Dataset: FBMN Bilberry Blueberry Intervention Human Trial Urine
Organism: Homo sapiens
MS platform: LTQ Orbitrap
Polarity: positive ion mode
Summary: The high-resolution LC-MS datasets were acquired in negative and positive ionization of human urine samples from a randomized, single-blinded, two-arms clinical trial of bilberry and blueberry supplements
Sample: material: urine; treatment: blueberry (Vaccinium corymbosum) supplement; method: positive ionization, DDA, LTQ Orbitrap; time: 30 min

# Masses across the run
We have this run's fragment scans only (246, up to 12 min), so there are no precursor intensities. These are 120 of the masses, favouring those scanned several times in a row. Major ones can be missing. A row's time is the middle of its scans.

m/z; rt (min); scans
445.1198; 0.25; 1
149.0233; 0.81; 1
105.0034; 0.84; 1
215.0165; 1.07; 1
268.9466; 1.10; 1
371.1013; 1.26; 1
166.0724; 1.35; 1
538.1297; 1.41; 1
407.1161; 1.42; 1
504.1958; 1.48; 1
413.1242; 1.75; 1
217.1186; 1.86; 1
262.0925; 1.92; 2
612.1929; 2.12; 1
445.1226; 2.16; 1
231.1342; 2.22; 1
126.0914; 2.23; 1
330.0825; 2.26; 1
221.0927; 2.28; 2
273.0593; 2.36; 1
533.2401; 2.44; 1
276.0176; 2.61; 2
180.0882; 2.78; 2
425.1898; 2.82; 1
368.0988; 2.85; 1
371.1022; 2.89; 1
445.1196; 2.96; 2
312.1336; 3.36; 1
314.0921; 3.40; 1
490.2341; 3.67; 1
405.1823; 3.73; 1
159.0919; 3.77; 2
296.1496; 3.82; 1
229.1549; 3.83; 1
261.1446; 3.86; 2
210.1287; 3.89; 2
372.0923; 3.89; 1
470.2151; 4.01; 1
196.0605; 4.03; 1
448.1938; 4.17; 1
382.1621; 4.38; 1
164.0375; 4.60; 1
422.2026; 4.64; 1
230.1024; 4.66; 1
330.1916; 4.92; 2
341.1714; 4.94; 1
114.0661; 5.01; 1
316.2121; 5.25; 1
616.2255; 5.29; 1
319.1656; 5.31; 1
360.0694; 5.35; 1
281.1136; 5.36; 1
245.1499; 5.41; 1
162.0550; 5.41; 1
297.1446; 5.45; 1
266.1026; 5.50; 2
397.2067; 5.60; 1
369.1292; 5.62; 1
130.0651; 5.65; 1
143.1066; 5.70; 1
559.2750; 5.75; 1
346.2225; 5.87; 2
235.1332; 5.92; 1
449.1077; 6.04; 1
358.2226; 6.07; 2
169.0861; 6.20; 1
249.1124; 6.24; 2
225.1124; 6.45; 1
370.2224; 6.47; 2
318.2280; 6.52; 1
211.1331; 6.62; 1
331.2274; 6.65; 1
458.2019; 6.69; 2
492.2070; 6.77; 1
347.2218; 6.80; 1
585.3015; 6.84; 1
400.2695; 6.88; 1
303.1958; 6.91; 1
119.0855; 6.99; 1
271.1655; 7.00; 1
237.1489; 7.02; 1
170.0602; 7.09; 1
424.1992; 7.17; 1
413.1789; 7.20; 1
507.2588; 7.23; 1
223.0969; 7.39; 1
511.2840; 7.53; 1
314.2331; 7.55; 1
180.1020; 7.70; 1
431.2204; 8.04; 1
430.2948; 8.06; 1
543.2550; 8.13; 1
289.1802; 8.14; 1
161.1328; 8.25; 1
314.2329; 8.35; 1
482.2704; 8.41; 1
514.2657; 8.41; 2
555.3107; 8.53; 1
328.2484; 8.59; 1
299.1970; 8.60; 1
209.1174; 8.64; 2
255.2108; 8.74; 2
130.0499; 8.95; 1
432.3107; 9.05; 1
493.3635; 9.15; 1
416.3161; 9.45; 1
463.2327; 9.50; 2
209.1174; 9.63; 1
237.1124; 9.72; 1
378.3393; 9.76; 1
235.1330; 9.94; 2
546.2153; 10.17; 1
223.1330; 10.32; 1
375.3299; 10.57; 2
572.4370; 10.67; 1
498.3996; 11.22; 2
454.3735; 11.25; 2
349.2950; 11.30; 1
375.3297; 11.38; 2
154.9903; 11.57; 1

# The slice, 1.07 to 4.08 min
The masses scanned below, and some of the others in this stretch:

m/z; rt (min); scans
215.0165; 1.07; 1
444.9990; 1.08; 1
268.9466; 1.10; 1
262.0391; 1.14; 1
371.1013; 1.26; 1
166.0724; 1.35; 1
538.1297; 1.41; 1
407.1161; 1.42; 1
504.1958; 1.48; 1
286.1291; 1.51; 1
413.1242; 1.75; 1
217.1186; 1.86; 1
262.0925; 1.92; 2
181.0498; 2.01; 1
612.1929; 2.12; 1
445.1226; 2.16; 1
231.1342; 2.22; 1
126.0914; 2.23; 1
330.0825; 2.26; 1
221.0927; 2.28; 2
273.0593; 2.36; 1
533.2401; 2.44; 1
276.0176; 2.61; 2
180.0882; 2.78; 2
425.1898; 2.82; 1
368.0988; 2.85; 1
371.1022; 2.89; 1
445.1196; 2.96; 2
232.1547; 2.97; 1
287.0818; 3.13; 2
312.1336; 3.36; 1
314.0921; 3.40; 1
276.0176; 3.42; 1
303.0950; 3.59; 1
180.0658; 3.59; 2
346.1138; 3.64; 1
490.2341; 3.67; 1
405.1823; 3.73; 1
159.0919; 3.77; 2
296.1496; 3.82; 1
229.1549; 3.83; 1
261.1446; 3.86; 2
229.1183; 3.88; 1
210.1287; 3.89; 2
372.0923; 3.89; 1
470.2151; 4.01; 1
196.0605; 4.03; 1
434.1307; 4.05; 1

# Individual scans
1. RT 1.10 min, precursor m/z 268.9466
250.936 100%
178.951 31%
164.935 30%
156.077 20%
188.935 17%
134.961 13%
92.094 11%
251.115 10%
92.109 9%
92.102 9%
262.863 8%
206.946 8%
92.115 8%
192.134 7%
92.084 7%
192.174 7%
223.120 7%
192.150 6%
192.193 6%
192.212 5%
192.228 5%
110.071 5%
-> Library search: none. Formula: undetermined. Neutral losses: H2O to 250.936.

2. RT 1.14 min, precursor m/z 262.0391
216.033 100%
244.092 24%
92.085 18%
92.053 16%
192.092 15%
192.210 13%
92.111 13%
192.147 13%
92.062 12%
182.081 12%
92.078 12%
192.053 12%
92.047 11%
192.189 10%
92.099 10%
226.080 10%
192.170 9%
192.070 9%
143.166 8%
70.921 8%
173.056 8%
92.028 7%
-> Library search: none. Formula: undetermined. Neutral losses: CH2O2 to 216.033.

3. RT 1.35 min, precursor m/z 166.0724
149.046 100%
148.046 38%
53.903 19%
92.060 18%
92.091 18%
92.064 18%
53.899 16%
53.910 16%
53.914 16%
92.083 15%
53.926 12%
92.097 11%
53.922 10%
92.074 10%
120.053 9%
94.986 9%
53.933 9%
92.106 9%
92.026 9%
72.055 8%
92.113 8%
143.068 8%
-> Ion C6H8N5O+, likely [M+H]+ of C6H7N5O; structure open. Some main peaks are unassigned, so the spectrum may be mixed.

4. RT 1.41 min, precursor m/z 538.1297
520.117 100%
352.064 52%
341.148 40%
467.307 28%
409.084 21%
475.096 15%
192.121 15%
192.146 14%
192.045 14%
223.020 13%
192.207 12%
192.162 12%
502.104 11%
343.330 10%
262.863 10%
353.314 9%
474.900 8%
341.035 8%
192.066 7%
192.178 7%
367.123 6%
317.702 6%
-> The ion is best explained as C21H19F3N7O7+.
Peaks: m/z 192.045 C10H7FNO2+; m/z 341.148 C17H19N5O3+•; m/z 367.123 C15H19N4O7+; m/z 475.096 C20H14F3N6O5+ (CH5NO2 lost); m/z 502.104 C21H16F2N6O7+•; m/z 520.117 C21H17F3N7O6+ (H2O lost)

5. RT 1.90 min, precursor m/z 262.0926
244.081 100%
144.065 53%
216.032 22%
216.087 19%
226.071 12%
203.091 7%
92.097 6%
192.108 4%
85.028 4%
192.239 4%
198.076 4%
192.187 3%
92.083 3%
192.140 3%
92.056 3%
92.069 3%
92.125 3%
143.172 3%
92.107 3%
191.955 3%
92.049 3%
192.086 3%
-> Ion C10H16NO7+, likely [M+H]+ of C10H15NO7; structure open. Confidence 0.78.
Peaks: m/z 85.028 C4H5O2+; m/z 144.065 C6H10NO3+; m/z 203.091 C9H15O5+ (CHNO2 lost); m/z 216.087 C9H14NO5+ (CH2O2 lost); m/z 226.071 C10H12NO5+ (2 H2O lost); m/z 244.081 C10H14NO6+ (H2O lost)
Ranked candidates for C10H15NO7 [M+H]+: 33% 2-(3-carboxypropanoylamino)hexanedioic acid, O=C(O)CCCC(NC(=O)CCC(=O)O)C(=O)O; 67% something else

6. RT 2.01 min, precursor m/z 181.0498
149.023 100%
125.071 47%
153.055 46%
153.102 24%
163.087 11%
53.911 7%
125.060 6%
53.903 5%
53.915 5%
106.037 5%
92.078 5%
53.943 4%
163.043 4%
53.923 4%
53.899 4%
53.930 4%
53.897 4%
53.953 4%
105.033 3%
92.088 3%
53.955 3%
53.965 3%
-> Ion C9H9O4+, likely [M+H]+ of C9H8O4; structure open. Confidence 0.91.
Peaks: m/z 125.060 C7H9O2+ (C2O2 lost); m/z 149.023 C8H5O3+ (CH4O lost); m/z 153.055 C8H9O3+ (CO lost)

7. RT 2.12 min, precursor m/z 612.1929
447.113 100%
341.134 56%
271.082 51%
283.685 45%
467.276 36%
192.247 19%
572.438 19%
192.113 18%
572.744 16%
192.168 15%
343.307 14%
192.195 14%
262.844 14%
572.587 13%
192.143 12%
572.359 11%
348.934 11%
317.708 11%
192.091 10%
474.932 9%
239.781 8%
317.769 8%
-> Tentative composition C27H34NO15+. This scan alone may not settle the call. Some main peaks are unassigned, so the spectrum may be mixed.

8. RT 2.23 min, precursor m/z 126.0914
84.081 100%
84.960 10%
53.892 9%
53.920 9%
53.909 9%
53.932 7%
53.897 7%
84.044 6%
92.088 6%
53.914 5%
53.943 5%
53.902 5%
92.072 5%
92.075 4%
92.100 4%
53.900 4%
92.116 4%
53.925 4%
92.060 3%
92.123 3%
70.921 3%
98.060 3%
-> Ion formula C7H12NO+; adduct and structure open. Confidence 0.96.
Peaks: m/z 84.044 C4H6NO+ (C3H6 lost); m/z 84.081 C5H10N+ (C2H2O lost)

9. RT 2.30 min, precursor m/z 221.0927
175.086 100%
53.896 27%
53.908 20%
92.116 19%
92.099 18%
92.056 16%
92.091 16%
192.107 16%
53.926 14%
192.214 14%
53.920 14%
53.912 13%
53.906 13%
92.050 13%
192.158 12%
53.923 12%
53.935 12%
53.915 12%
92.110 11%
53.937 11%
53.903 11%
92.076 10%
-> Tentative composition C11H13N2O3+. This scan alone may not settle the call. Some main peaks are unassigned, so the spectrum may be mixed.

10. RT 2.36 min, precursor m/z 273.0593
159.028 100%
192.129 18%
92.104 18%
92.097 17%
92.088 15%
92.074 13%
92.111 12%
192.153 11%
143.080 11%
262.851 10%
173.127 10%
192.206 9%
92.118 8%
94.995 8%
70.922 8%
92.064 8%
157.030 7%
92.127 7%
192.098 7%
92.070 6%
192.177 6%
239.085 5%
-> Ion formula C10H10N4NaO4+; adduct and structure open. This ion alone may not settle the call. Some main peaks are unassigned, so the spectrum may be mixed.

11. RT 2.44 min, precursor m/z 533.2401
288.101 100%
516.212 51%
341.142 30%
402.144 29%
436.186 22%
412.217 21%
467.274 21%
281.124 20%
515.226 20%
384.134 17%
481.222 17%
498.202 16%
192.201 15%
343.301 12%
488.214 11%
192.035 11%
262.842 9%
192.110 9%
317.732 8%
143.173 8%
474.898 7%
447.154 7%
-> Ion C21H37N6O8S+, likely [M+H]+ of C21H36N6O8S; structure open. Confidence 0.92. Class: Polypeptides.
Peaks: m/z 281.124 C12H17N4O4+; m/z 412.217 C18H30N5O6+; m/z 436.186 C16H30N5O7S+ (C5H7NO lost); m/z 447.154 C17H27N4O8S+ (C4H10N2 lost); m/z 515.226 C21H35N6O7S+ (H2O lost); m/z 516.212 C21H34N5O8S+ (NH3 lost)

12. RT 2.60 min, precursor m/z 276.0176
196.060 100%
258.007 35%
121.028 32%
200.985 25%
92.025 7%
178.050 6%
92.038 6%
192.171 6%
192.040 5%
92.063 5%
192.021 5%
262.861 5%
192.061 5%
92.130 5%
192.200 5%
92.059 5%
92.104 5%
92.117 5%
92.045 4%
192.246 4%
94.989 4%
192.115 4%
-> Tentatively 4-Hydroxyhippuric acid sulfate, O=C(O)CNC(=O)c1cccc(OS(=O)(=O)O)c1 (C9H9NO7S, [M+H]+). Confidence 0.50. Class: Carboxylic acids and derivatives.
Peaks: m/z 121.028 C7H5O2+; m/z 178.050 C9H8NO3+ (H2O4S lost); m/z 196.060 C9H10NO4+ (SO3 lost); m/z 200.985 C7H5O5S+ (C2H5NO2 lost); m/z 258.007 C9H8NO6S+ (H2O lost)
Ranked candidates for C9H9NO7S [M+H]+: 53% 4-Hydroxyhippuric acid sulfate, O=C(O)CNC(=O)c1cccc(OS(=O)(=O)O)c1; 5% O=C(O)CNC(=O)c1ccccc1OS(=O)(=O)O (in silico); 42% something else

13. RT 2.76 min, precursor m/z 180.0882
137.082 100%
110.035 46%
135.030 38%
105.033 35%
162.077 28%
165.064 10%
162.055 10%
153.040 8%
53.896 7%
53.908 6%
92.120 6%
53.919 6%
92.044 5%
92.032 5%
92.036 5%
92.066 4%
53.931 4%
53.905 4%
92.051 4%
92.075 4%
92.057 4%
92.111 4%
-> Tentatively CN(C)c1nc2nc[nH]c2c(=O)[nH]1 (C7H9N5O, [M+H]+). Confidence 0.59.
Peaks: m/z 110.035 C4H4N3O+ (C3H6N2 lost); m/z 135.030 C5H3N4O+ (C2H7N lost); m/z 137.082 C6H9N4+ (HNCO lost); m/z 162.077 C7H8N5+ (H2O lost); m/z 165.064 C6H7N5O+•
Ranked candidates for C7H9N5O [M+H]+: 59% CN(C)c1nc2nc[nH]c2c(=O)[nH]1; 4% 6-(dimethylamino)-3,7-dihydropurin-2-one, CN(C)c1nc(=O)[nH]c2nc[nH]c12; 37% something else

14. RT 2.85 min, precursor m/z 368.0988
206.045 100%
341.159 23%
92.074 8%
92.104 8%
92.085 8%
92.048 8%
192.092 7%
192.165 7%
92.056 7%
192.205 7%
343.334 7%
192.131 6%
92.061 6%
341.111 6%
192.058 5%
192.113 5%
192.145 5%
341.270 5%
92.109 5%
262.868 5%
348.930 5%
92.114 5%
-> Tentative composition C16H18NO9+. This scan alone may not settle the call. Confidence 0.62.
Peaks: m/z 206.045 C10H8NO4+
Ranked candidates for C16H17NO9 [M+H]+: 7% Zeanoside B, O=C(O)c1cc(=O)[nH]c2c(OC3OC(CO)C(O)C(O)C3O)cccc12; 5% Xanthurenate-8-O-glucoside, O=C(O)c1cc(O)c2cccc(OC3OC(CO)C(O)C(O)C3O)c2n1; 88% something else

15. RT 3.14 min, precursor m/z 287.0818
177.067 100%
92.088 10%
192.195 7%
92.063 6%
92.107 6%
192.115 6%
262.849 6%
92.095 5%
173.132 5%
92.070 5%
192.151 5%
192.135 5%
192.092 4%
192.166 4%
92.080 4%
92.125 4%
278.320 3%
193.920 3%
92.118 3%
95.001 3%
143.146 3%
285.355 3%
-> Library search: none. Formula: undetermined.

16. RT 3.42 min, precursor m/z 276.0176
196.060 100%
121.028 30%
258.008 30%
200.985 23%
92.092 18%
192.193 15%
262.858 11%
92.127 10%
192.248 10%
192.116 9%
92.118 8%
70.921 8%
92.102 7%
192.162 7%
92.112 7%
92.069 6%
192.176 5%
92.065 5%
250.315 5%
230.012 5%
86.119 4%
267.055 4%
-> Tentative composition C9H10NO7S+. Confidence 0.58.
Peaks: m/z 121.028 C7H5O2+; m/z 196.060 C9H10NO4+ (SO3 lost); m/z 200.985 C7H5O5S+ (C2H5NO2 lost)
Ranked candidates for C9H9NO7S [M+H]+: 17% 4-Hydroxyhippuric acid sulfate, O=C(O)CNC(=O)c1cccc(OS(=O)(=O)O)c1; 83% something else

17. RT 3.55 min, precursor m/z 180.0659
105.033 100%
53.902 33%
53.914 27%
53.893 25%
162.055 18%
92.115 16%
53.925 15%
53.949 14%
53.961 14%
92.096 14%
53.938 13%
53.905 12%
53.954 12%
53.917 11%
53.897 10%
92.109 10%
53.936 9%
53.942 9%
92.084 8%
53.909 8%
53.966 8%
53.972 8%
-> [M+H]+ of C9H9NO3; a weak lead is Hippuric acid, O=C(O)CNC(=O)c1ccccc1 or something close to it. Some main peaks are unassigned, so the spectrum may be mixed.

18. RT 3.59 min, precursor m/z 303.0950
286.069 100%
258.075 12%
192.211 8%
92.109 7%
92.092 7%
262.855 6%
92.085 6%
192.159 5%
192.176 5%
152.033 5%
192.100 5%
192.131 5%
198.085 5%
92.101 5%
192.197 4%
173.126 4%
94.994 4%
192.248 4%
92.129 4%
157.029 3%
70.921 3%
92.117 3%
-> Ion C13H16N2NaO5+, likely [M+Na]+ of C13H16N2O5; structure open. This ion alone may not settle the call. Confidence 0.91.
Peaks: m/z 286.069 C13H13NNaO5+ (NH3 lost)

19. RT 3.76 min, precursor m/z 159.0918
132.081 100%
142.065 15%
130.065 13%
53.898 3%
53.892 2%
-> Ion C10H11N2+, likely [M+H]+ of C10H10N2; structure open. Confidence 0.79.
Peaks: m/z 130.065 C9H8N+ (CH3N lost); m/z 132.081 C9H10N+ (HCN lost); m/z 142.065 C10H8N+ (NH3 lost)
Ranked candidates for C10H10N2 [M+H]+: 15% 1,2,3,4-tetrahydropyrrolo[2,3-b]indole, c1ccc2c3c([nH]c2c1)NCC3; 85% something else

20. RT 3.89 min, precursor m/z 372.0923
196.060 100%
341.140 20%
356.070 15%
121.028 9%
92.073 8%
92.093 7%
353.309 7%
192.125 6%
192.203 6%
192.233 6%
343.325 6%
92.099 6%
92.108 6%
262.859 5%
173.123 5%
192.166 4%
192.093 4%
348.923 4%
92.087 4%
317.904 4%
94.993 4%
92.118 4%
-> Tentative composition C15H18NO10+. Confidence 0.58.
Peaks: m/z 121.028 C7H5O2+; m/z 196.060 C9H10NO4+

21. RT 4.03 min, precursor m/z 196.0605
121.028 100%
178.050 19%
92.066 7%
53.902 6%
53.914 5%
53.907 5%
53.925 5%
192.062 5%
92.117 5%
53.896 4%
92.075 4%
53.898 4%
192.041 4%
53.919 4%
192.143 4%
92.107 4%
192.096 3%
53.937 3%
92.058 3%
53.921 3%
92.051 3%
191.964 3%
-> Ion C9H10NO4+, likely [M+H]+ of C9H9NO4; structure open. Confidence 0.91.
Peaks: m/z 121.028 C7H5O2+ (C2H5NO2 lost); m/z 178.050 C9H8NO3+ (H2O lost)
Ranked candidates for C9H9NO4 [M+H]+: 10% m-Hydroxyhippuric acid, O=C(O)CNC(=O)c1cccc(O)c1; 6% 4-Hydroxyhippuric acid, O=C(O)CNC(=O)c1ccc(O)cc1; 3% salamidacetic acid, NC(=O)c1ccccc1OCC(=O)O; 81% something else

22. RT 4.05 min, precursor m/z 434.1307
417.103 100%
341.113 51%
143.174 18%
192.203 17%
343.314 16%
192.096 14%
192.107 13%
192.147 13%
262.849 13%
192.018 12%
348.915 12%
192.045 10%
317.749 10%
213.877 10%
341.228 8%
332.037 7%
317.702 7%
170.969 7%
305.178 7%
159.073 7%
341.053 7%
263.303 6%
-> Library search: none. Formula: undetermined. Neutral losses: NH3 to 417.103.

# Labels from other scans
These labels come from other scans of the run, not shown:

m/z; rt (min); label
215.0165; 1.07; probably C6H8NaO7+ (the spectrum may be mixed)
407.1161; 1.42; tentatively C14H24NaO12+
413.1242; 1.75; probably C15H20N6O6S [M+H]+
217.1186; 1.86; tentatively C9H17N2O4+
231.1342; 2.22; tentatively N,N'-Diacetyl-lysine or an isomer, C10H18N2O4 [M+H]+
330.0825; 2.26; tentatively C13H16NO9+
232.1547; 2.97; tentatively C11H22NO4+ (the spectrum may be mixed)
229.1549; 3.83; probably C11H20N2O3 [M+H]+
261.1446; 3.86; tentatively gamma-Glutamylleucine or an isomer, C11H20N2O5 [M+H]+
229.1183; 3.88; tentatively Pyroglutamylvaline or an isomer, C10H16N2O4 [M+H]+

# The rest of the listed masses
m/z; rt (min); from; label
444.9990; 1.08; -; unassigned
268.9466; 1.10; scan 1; unassigned
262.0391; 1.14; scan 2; unassigned
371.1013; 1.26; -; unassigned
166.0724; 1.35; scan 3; probably C6H7N5O [M+H]+ (the spectrum may be mixed)
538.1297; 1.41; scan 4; C21H19F3N7O7+
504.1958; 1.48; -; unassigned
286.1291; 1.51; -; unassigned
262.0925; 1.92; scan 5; probably C10H15NO7 [M+H]+
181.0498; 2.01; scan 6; probably C9H8O4 [M+H]+
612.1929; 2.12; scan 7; tentatively C27H34NO15+ (the spectrum may be mixed)
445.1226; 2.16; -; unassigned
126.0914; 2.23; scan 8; C7H12NO+
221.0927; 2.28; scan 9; tentatively C11H13N2O3+ (the spectrum may be mixed)
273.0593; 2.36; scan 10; probably C10H10N4NaO4+ (the spectrum may be mixed)
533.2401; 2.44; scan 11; probably C21H36N6O8S [M+H]+
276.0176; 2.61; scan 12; tentatively 4-Hydroxyhippuric acid sulfate, C9H9NO7S [M+H]+
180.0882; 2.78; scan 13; tentatively CN(C)c1nc2nc[nH]c2c(=O)[nH]1, C7H9N5O [M+H]+
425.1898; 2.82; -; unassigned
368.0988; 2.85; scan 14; tentatively C16H18NO9+
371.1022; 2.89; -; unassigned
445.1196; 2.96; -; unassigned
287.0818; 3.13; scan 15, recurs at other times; unassigned (perhaps background, or a peak's tail)
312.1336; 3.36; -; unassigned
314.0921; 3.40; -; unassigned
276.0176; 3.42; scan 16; tentatively C9H10NO7S+
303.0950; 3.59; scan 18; probably C13H16N2O5 [M+Na]+
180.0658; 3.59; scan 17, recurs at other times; tentatively Hippuric acid or an isomer, C9H9NO3 [M+H]+ (the spectrum may be mixed) (perhaps background, or a peak's tail)
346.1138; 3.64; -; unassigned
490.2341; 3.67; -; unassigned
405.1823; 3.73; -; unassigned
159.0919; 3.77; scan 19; probably C10H10N2 [M+H]+
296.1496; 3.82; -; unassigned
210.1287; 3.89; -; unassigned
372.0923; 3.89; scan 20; tentatively C15H18NO10+
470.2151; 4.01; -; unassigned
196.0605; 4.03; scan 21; probably C9H9NO4 [M+H]+
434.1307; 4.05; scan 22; unassigned